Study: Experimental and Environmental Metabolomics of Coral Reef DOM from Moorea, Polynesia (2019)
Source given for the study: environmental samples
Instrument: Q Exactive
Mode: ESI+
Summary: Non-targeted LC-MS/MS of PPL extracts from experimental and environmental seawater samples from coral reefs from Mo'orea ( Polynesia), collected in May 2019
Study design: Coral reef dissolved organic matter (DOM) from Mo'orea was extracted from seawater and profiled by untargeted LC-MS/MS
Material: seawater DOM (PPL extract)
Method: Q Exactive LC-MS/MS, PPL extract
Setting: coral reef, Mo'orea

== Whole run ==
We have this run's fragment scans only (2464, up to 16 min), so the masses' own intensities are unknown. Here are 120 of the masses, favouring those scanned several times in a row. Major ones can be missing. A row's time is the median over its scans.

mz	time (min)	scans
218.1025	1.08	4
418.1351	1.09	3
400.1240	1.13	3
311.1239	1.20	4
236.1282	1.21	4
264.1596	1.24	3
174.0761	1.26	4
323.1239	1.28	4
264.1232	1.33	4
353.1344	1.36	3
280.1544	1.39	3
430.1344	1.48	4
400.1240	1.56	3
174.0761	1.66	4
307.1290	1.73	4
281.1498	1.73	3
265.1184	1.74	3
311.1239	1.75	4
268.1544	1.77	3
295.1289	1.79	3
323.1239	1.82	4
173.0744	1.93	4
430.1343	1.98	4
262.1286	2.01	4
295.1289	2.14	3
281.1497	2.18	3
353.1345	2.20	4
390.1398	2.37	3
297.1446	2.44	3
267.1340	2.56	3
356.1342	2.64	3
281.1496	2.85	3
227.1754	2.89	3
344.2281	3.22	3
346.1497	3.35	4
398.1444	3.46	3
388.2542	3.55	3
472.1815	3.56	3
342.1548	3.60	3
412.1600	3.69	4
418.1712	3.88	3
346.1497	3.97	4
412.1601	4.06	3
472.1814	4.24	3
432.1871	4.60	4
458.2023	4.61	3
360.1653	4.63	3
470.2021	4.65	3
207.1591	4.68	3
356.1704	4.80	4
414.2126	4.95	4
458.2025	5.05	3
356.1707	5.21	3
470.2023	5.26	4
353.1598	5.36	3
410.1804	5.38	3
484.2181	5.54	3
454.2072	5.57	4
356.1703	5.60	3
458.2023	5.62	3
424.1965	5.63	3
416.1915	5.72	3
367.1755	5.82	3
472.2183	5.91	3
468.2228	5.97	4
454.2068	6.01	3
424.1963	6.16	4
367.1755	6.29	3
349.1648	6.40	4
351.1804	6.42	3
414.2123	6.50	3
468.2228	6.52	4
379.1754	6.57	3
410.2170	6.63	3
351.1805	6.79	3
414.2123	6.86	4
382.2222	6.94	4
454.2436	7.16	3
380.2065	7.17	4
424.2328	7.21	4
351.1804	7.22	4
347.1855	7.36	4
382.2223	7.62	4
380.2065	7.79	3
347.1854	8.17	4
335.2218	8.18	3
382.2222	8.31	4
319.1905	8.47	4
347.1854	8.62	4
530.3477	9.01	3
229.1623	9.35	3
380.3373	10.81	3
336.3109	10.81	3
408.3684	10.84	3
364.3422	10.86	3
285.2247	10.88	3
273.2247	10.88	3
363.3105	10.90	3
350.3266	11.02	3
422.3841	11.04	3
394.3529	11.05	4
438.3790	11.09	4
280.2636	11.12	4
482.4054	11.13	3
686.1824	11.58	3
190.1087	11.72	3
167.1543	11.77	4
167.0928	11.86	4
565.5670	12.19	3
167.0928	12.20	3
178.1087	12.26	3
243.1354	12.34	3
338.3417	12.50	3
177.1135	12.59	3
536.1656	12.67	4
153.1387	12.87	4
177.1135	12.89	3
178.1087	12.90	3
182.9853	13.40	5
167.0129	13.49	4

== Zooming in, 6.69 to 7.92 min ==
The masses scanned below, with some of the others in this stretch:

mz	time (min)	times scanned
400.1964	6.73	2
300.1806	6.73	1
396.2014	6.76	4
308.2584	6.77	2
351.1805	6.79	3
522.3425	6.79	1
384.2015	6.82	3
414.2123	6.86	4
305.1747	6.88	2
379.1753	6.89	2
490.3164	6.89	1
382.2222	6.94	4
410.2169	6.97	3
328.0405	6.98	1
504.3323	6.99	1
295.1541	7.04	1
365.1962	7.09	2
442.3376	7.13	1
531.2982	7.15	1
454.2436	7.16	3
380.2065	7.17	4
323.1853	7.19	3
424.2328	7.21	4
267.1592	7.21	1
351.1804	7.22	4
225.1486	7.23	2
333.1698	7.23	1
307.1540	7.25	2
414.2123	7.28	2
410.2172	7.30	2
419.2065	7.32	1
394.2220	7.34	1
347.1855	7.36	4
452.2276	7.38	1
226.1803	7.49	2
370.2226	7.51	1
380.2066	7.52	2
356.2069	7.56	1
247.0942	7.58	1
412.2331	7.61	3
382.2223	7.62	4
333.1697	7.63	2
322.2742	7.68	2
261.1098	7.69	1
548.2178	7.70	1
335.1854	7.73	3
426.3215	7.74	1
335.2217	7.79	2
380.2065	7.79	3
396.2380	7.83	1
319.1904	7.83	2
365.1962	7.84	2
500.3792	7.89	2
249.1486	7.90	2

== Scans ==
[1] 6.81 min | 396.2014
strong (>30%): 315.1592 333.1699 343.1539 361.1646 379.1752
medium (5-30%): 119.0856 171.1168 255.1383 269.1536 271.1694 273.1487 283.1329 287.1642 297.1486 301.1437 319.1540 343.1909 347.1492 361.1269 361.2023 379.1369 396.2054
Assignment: C20H30NO7+; most likely C20H26O7 as [M+NH4]+. No structure assigned. Estimated probability 0.96.
Assigned peaks: 119.0856 C9H11+ | 171.1168 C13H15+ | 255.1383 C17H19O2+ | 269.1536 C18H21O2+ | 271.1694 C18H23O2+ | 273.1487 C17H21O3+ | 283.1329 C18H19O3+ | 287.1642 C18H23O3+ | 297.1486 C19H21O3+ | 301.1437 C18H21O4+ | 315.1592 C19H23O4+ | 319.1540 C18H23O5+ (C2H7NO2 lost) | 333.1699 C19H25O5+ (CH5NO2 lost) | 343.1539 C20H23O5+ (2 H2O + NH3 lost) | 347.1492 C19H23O6+ | 361.1646 C20H25O6+ (H2O + NH3 lost) | 379.1752 C20H27O7+ (NH3 lost) | 396.2054 precursor

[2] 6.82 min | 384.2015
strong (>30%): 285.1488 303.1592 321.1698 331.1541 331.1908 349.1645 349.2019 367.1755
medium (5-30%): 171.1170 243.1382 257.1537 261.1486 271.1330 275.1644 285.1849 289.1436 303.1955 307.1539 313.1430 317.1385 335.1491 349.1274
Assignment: C19H30NO7+; most likely C19H26O7 as [M+NH4]+. No structure assigned. Estimated probability 0.99.
Assigned peaks: 171.1170 C13H15+ | 243.1382 C16H19O2+ | 257.1537 C17H21O2+ | 261.1486 C16H21O3+ | 271.1330 C17H19O3+ | 275.1644 C17H23O3+ | 285.1488 C18H21O3+ | 289.1436 C17H21O4+ | 303.1592 C18H23O4+ | 307.1539 C17H23O5+ (C2H7NO2 lost) | 313.1430 C19H21O4+ | 317.1385 C18H21O5+ | 321.1698 C18H25O5+ (CH5NO2 lost) | 331.1541 C19H23O5+ (2 H2O + NH3 lost) | 335.1491 C18H23O6+ | 349.1645 C19H25O6+ (H2O + NH3 lost) | 367.1755 C19H27O7+ (NH3 lost)

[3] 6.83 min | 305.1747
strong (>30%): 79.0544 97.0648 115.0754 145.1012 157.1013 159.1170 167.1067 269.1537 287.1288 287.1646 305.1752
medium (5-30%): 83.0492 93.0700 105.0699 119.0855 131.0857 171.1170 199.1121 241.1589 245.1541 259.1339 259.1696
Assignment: The ion is C18H25O4+. Estimated probability 1.00.
Assigned peaks: 79.0544 C6H7+ | 83.0492 C5H7O+ | 93.0700 C7H9+ | 97.0648 C6H9O+ | 105.0699 C8H9+ | 115.0754 C6H11O2+ | 119.0855 C9H11+ | 131.0857 C10H11+ | 145.1012 C11H13+ | 157.1013 C12H13+ | 159.1170 C12H15+ | 167.1067 C10H15O2+ | 171.1170 C13H15+ | 199.1121 C14H15O+ | 241.1589 C17H21O+ (CH2O2 + H2O lost) | 245.1541 C16H21O2+ (C2H4O2 lost) | 259.1339 C16H19O3+ (C2H6O lost) | 259.1696 C17H23O2+ (CH2O2 lost) | 269.1537 C18H21O2+ (2 H2O lost) | 287.1646 C18H23O3+ (H2O lost) | 305.1752 precursor

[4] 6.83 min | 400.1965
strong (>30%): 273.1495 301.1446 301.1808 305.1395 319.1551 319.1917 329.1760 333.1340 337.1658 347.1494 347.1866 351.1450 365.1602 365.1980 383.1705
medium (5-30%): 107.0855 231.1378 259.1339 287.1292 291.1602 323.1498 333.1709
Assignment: C19H30NO8+; most likely C19H26O8 as [M+NH4]+. No structure assigned. Estimated probability 0.96.
Assigned peaks: 107.0855 C8H11+ | 231.1378 C15H19O2+ | 259.1339 C16H19O3+ | 273.1495 C17H21O3+ | 291.1602 C17H23O4+ | 301.1446 C18H21O4+ | 305.1395 C17H21O5+ | 319.1551 C18H23O5+ | 323.1498 C17H23O6+ (C2H7NO2 lost) | 333.1340 C18H21O6+ | 337.1658 C18H25O6+ (CH5NO2 lost) | 347.1494 C19H23O6+ (2 H2O + NH3 lost) | 351.1450 C18H23O7+ | 365.1602 C19H25O7+ (H2O + NH3 lost) | 383.1705 C19H27O8+ (NH3 lost)

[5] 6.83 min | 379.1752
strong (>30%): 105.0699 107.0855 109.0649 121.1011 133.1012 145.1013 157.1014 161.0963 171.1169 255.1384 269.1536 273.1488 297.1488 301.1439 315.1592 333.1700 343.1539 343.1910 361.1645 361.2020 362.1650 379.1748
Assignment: The ion is C20H27O7+. Estimated probability 1.00.
Assigned peaks: 105.0699 C8H9+ | 107.0855 C8H11+ | 109.0649 C7H9O+ | 121.1011 C9H13+ | 133.1012 C10H13+ | 145.1013 C11H13+ | 157.1014 C12H13+ | 161.0963 C11H13O+ | 171.1169 C13H15+ | 255.1384 C17H19O2+ | 269.1536 C18H21O2+ | 273.1488 C17H21O3+ | 297.1488 C19H21O3+ | 301.1439 C18H21O4+ (C2H6O3 lost) | 315.1592 C19H23O4+ (CH2O2 + H2O lost) | 333.1700 C19H25O5+ (CH2O2 lost) | 343.1539 C20H23O5+ (2 H2O lost) | 361.1645 C20H25O6+ (H2O lost) | 379.1748 precursor

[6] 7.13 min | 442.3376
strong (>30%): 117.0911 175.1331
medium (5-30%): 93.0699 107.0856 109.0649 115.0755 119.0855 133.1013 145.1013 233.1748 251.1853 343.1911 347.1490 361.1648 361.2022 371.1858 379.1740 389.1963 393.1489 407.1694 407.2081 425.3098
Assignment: Tentatively PPG (7), CC(O)COC(C)COC(C)COC(C)COC(C)COC(C)COC(C)CO or a related isomer (C21H44O8, [M+NH4]+). This scan alone may not settle the call. Estimated probability 0.53.
Assigned peaks: 93.0699 C7H9+ | 107.0856 C8H11+ | 109.0649 C7H9O+ | 115.0755 C6H11O2+ | 117.0911 C6H13O2+ | 119.0855 C9H11+ | 133.1013 C10H13+ | 145.1013 C11H13+ | 175.1331 C9H19O3+ | 233.1748 C12H25O4+ | 251.1853 C12H27O5+
Structure candidates for C21H44O8 [M+NH4]+, most likely first: PPG (7), CC(O)COC(C)COC(C)COC(C)COC(C)COC(C)COC(C)CO, p=7% | OCCCOCCCOCCCOCCCOCCCOCCCOCCCO, p=3% | other, p=90%

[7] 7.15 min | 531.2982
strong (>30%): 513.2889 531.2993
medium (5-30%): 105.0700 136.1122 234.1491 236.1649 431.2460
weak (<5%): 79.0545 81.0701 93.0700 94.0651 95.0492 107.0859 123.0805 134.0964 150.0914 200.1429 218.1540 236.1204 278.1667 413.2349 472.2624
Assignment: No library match. Ranked ion formulas (unconfirmed): C29H44N2O5P+ 0.20. Precursor loses H2O to 513.2889. Low-mass fragments fit 150.0914 C9H12NO+, 136.1122 C9H14N+, 134.0964 C9H12N+, 123.0805 C8H11O+, 107.0859 C8H11+, 105.0700 C8H9+, 95.0492 C6H7O+, 94.0651 C6H8N+, 93.0700 C7H9+, 81.0701 C6H9+, 79.0545 C6H7+.

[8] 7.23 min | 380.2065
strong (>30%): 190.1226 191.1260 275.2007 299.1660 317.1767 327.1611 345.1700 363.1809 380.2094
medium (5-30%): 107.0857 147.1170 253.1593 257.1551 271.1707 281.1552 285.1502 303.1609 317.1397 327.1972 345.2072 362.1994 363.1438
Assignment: The ion is C20H30NO6+.

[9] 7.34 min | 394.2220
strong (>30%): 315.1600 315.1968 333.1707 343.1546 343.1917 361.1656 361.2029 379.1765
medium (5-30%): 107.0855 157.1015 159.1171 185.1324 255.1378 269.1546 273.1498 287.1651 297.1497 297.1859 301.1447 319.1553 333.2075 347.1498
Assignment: Best ion formula, uncertain: C21H32NO6+. Estimated probability 0.64.
Assigned peaks: 107.0855 C8H11+ | 157.1015 C12H13+ | 159.1171 C12H15+ | 185.1324 C14H17+ | 269.1546 C18H21O2+ | 287.1651 C18H23O3+ | 297.1497 C19H21O3+ | 297.1859 C20H25O2+ | 301.1447 C18H21O4+ | 315.1600 C19H23O4+ | 333.1707 C19H25O5+ (C2H7NO lost)

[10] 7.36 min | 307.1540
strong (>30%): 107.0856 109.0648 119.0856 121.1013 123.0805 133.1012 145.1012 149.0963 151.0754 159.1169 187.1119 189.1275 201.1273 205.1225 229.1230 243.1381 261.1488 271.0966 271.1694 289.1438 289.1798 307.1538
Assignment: C17H23O5+; most likely C17H22O5 as [M+H]+. No structure assigned. Estimated probability 0.78.
Assigned peaks: 107.0856 C8H11+ | 109.0648 C7H9O+ | 119.0856 C9H11+ | 121.1013 C9H13+ | 123.0805 C8H11O+ | 133.1012 C10H13+ | 145.1012 C11H13+ | 149.0963 C10H13O+ | 151.0754 C9H11O2+ | 159.1169 C12H15+ | 187.1119 C13H15O+ | 189.1275 C13H17O+ | 201.1273 C14H17O+ | 205.1225 C13H17O2+ | 229.1230 C15H17O2+ (C2H6O3 lost) | 243.1381 C16H19O2+ (CH2O2 + H2O lost) | 261.1488 C16H21O3+ (CH2O2 lost) | 289.1438 C17H21O4+ (H2O lost) | 307.1538 precursor
Structure candidates for C17H22O5 [M+H]+, most likely first: Tenulin, CC1CC2OC(=O)C3(C)C2C(OC3(C)O)C2(C)C(=O)C=CC12, p=10% | Arnicolide A, CC(=O)OC1C2C(CC(C)C3C=CC(=O)C31C)OC(=O)C2C, p=4% | other, p=86%

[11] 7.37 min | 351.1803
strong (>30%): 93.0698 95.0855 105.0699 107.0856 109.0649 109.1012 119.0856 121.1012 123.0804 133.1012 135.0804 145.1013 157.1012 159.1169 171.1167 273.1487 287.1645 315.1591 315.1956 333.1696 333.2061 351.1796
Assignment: C19H27O6+; most likely C19H26O6 as [M+H]+. No structure assigned. Estimated probability 0.90.
Assigned peaks: 93.0698 C7H9+ | 95.0855 C7H11+ | 105.0699 C8H9+ | 107.0856 C8H11+ | 109.0649 C7H9O+ | 109.1012 C8H13+ | 119.0856 C9H11+ | 121.1012 C9H13+ | 123.0804 C8H11O+ | 133.1012 C10H13+ | 135.0804 C9H11O+ | 145.1013 C11H13+ | 157.1012 C12H13+ | 159.1169 C12H15+ | 171.1167 C13H15+ | 273.1487 C17H21O3+ (C2H6O3 lost) | 287.1645 C18H23O3+ (CH2O2 + H2O lost) | 315.1591 C19H23O4+ (2 H2O lost) | 333.1696 C19H25O5+ (H2O lost) | 351.1796 precursor

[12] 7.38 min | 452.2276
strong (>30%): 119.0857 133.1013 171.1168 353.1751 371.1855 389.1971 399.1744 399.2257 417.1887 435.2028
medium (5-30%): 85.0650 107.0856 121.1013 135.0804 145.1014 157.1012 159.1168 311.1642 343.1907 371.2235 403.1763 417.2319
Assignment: The ion is C23H34NO8+. Estimated probability 1.00.
Assigned peaks: 85.0650 C5H9O+ | 107.0856 C8H11+ | 119.0857 C9H11+ | 121.1013 C9H13+ | 133.1013 C10H13+ | 135.0804 C9H11O+ | 145.1014 C11H13+ | 157.1012 C12H13+ | 159.1168 C12H15+ | 171.1168 C13H15+ | 311.1642 C20H23O3+ | 343.1907 C21H27O4+ | 353.1751 C22H25O4+ | 371.1855 C22H27O5+ | 389.1971 C22H29O6+ (CH5NO2 lost) | 399.2257 C20H33NO7+• | 403.1763 C22H27O7+ | 435.2028 C23H31O8+ (NH3 lost)

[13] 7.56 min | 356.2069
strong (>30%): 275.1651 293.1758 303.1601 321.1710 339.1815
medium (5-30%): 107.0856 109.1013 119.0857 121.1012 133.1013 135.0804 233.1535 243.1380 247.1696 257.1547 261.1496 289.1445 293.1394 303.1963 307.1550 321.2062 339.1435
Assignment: C18H30NO6+; most likely C18H26O6 as [M+NH4]+. No structure assigned. Estimated probability 1.00.
Assigned peaks: 107.0856 C8H11+ | 109.1013 C8H13+ | 119.0857 C9H11+ | 121.1012 C9H13+ | 133.1013 C10H13+ | 135.0804 C9H11O+ | 233.1535 C15H21O2+ | 243.1380 C16H19O2+ | 247.1696 C16H23O2+ | 257.1547 C17H21O2+ | 261.1496 C16H21O3+ | 275.1651 C17H23O3+ | 289.1445 C17H21O4+ | 293.1394 C16H21O5+ | 293.1758 C17H25O4+ (CH5NO2 lost) | 303.1601 C18H23O4+ (2 H2O + NH3 lost) | 307.1550 C17H23O5+ | 339.1815 C18H27O6+ (NH3 lost)
Structure candidates for C18H26O6 [M+NH4]+, most likely first: COC1OC(=O)CC2C3(C)CCCC(C)(C(C)=O)C3C(O)C3OC132, p=10% | other, p=90%

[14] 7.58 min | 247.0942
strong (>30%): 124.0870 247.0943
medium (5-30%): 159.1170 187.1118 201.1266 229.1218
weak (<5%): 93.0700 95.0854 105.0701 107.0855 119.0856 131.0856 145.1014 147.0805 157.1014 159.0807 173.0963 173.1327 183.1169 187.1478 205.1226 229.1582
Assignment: C12H16NaO4+; most likely C12H16O4 as [M+Na]+. No structure assigned.

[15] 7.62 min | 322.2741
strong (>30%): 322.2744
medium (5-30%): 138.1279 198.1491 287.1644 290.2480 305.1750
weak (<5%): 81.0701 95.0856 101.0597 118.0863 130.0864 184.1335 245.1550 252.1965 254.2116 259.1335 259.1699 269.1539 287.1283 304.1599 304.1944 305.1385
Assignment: C20H36NO2+; most likely C20H35NO2 as [M+H]+. No structure assigned. Estimated probability 0.85.
Assigned peaks: 81.0701 C6H9+ | 95.0856 C7H11+ | 101.0597 C5H9O2+ | 118.0863 C5H12NO2+ | 130.0864 C6H12NO2+ | 138.1279 C9H16N+ | 184.1335 C10H18NO2+ | 198.1491 C11H20NO2+ | 252.1965 C15H26NO2+ (C5H10 lost) | 254.2116 C15H28NO2+ (C5H8 lost) | 290.2480 C19H32NO+ (CH4O lost) | 322.2744 precursor

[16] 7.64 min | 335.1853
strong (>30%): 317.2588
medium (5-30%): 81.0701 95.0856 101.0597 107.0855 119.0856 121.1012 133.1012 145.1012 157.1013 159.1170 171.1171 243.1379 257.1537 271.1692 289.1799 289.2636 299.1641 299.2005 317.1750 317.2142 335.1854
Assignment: The ion is C19H27O5+.

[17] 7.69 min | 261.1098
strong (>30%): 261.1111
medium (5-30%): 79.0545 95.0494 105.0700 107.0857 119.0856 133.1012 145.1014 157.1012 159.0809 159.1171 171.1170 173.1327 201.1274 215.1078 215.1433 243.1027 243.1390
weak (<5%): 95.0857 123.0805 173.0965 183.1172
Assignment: C13H18NaO4+; most likely C13H18O4 as [M+Na]+. No structure assigned. Estimated probability 0.89.
Assigned peaks: 79.0545 C6H7+ | 95.0494 C6H7O+ | 95.0857 C7H11+ | 105.0700 C8H9+ | 107.0857 C8H11+ | 119.0856 C9H11+ | 123.0805 C8H11O+ | 133.1012 C10H13+ | 145.1014 C11H13+ | 157.1012 C12H13+ | 159.0809 C11H11O+ | 159.1171 C12H15+ | 173.0965 C12H13O+ | 261.1111 precursor

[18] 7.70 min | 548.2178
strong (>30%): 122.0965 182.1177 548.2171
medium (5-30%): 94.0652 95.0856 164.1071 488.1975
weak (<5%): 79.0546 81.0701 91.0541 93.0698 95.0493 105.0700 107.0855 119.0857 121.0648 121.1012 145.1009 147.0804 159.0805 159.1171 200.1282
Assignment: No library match. Ranked ion formulas (unconfirmed): C20H38NO16+ 0.49; C24H40NO9P2+ 0.38; C33H30N3O5+ 0.09. Low-mass fragments fit 164.1071 C10H14NO+, 122.0965 C8H12N+, 95.0856 C7H11+, 94.0652 C6H8N+.

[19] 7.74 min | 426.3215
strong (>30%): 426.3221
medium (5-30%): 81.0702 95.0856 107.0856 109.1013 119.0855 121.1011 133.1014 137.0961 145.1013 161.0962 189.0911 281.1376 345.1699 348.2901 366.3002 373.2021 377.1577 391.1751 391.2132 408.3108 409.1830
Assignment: Best ion formula, uncertain: C24H44NO5+. Estimated probability 0.73.
Assigned peaks: 81.0702 C6H9+ | 95.0856 C7H11+ | 107.0856 C8H11+ | 109.1013 C8H13+ | 119.0855 C9H11+ | 121.1011 C9H13+ | 133.1014 C10H13+ | 137.0961 C9H13O+ | 145.1013 C11H13+ | 161.0962 C11H13O+ | 189.0911 C12H13O2+ | 348.2901 C22H38NO2+ (C2H6O3 lost) | 366.3002 C22H40NO3+ (C2H4O2 lost) | 408.3108 C24H42NO4+ (H2O lost) | 426.3221 precursor

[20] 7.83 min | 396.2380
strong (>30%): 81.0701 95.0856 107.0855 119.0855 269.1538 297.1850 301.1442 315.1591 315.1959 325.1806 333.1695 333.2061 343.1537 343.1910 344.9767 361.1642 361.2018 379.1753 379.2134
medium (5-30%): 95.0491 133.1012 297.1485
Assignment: C21H34NO6+; most likely C21H30O6 as [M+NH4]+. No structure assigned. Estimated probability 0.98.
Assigned peaks: 81.0701 C6H9+ | 95.0491 C6H7O+ | 95.0856 C7H11+ | 107.0855 C8H11+ | 119.0855 C9H11+ | 133.1012 C10H13+ | 269.1538 C18H21O2+ | 297.1485 C19H21O3+ | 297.1850 C20H25O2+ | 301.1442 C18H21O4+ | 315.1591 C19H23O4+ | 315.1959 C20H27O3+ | 325.1806 C21H25O3+ | 333.1695 C19H25O5+ | 333.2061 C20H29O4+ (CH5NO2 lost) | 343.1910 C21H27O4+ (2 H2O + NH3 lost) | 361.2018 C21H29O5+ (H2O + NH3 lost)

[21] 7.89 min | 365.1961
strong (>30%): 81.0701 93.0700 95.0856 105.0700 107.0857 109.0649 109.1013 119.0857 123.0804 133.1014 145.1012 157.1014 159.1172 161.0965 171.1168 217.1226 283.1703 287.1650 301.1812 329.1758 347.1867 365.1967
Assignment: C20H29O6+; most likely C20H28O6 as [M+H]+. No structure assigned. Estimated probability 0.96.
Assigned peaks: 81.0701 C6H9+ | 93.0700 C7H9+ | 95.0856 C7H11+ | 105.0700 C8H9+ | 107.0857 C8H11+ | 109.0649 C7H9O+ | 109.1013 C8H13+ | 119.0857 C9H11+ | 123.0804 C8H11O+ | 133.1014 C10H13+ | 145.1012 C11H13+ | 157.1014 C12H13+ | 159.1172 C12H15+ | 161.0965 C11H13O+ | 171.1168 C13H15+ | 217.1226 C14H17O2+ | 283.1703 C19H23O2+ | 287.1650 C18H23O3+ (C2H6O3 lost) | 329.1758 C20H25O4+ (2 H2O lost) | 365.1967 precursor

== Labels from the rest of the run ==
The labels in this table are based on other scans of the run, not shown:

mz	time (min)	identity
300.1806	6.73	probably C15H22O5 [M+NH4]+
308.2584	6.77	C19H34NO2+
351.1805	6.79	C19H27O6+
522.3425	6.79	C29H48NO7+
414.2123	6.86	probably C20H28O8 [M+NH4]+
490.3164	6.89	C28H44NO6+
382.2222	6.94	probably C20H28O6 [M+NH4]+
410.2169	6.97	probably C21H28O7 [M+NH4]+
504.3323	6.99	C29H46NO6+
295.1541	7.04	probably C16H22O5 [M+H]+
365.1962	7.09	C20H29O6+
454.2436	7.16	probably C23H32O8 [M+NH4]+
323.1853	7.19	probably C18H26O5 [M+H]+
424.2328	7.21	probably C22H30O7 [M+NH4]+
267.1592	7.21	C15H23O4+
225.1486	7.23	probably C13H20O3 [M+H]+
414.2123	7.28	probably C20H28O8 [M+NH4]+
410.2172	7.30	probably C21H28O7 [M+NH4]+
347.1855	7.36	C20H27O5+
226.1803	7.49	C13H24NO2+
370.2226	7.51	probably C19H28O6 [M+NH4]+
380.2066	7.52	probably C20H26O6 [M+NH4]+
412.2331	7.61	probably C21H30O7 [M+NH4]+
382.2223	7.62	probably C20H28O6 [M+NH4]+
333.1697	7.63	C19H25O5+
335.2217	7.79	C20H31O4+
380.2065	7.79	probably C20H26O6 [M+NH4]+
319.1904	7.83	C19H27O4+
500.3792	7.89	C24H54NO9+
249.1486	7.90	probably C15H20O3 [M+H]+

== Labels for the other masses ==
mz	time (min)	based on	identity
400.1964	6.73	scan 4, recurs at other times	probably C19H26O8 [M+NH4]+ (perhaps background, or a peak's tail)
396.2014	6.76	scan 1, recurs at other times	probably C20H26O7 [M+NH4]+ (perhaps background, or a peak's tail)
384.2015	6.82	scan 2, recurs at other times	probably C19H26O7 [M+NH4]+ (perhaps background, or a peak's tail)
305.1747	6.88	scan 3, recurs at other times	C18H25O4+ (perhaps background, or a peak's tail)
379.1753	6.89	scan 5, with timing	probably [M+H-H2O]+ of the molecule that gives 414.2123 (C20H28O8)
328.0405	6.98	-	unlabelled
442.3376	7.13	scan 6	tentatively PPG (7) or an isomer, C21H44O8 [M+NH4]+, usually a lab contaminant
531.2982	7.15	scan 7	unlabelled
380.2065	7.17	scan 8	probably C20H30NO6+
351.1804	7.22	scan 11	probably C19H26O6 [M+H]+
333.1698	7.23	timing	probably [M+H-H2O]+ of the molecule that gives 351.1804 (C19H26O6)
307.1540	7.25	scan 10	probably C17H22O5 [M+H]+
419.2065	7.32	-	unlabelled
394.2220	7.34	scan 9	tentatively C21H32NO6+
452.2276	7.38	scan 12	C23H34NO8+
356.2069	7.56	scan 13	probably C18H26O6 [M+NH4]+
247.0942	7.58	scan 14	probably C12H16O4 [M+Na]+
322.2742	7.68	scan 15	probably C20H35NO2 [M+H]+
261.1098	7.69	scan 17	probably C13H18O4 [M+Na]+
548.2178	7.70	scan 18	unlabelled
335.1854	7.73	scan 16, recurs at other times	probably C19H27O5+ (perhaps background, or a peak's tail)
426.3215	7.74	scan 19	tentatively C24H44NO5+
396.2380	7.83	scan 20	probably C21H30O6 [M+NH4]+
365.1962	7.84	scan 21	probably C20H28O6 [M+H]+

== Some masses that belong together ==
- At 6.86 min, 2 masses probably come from one molecule, C20H28O8: 414.2123 [M+NH4]+ and 379.1753 [M+H-H2O]+.
- At 7.22 min, 2 masses probably come from one molecule, C19H26O6: 351.1804 [M+H]+ and 333.1698 [M+H-H2O]+.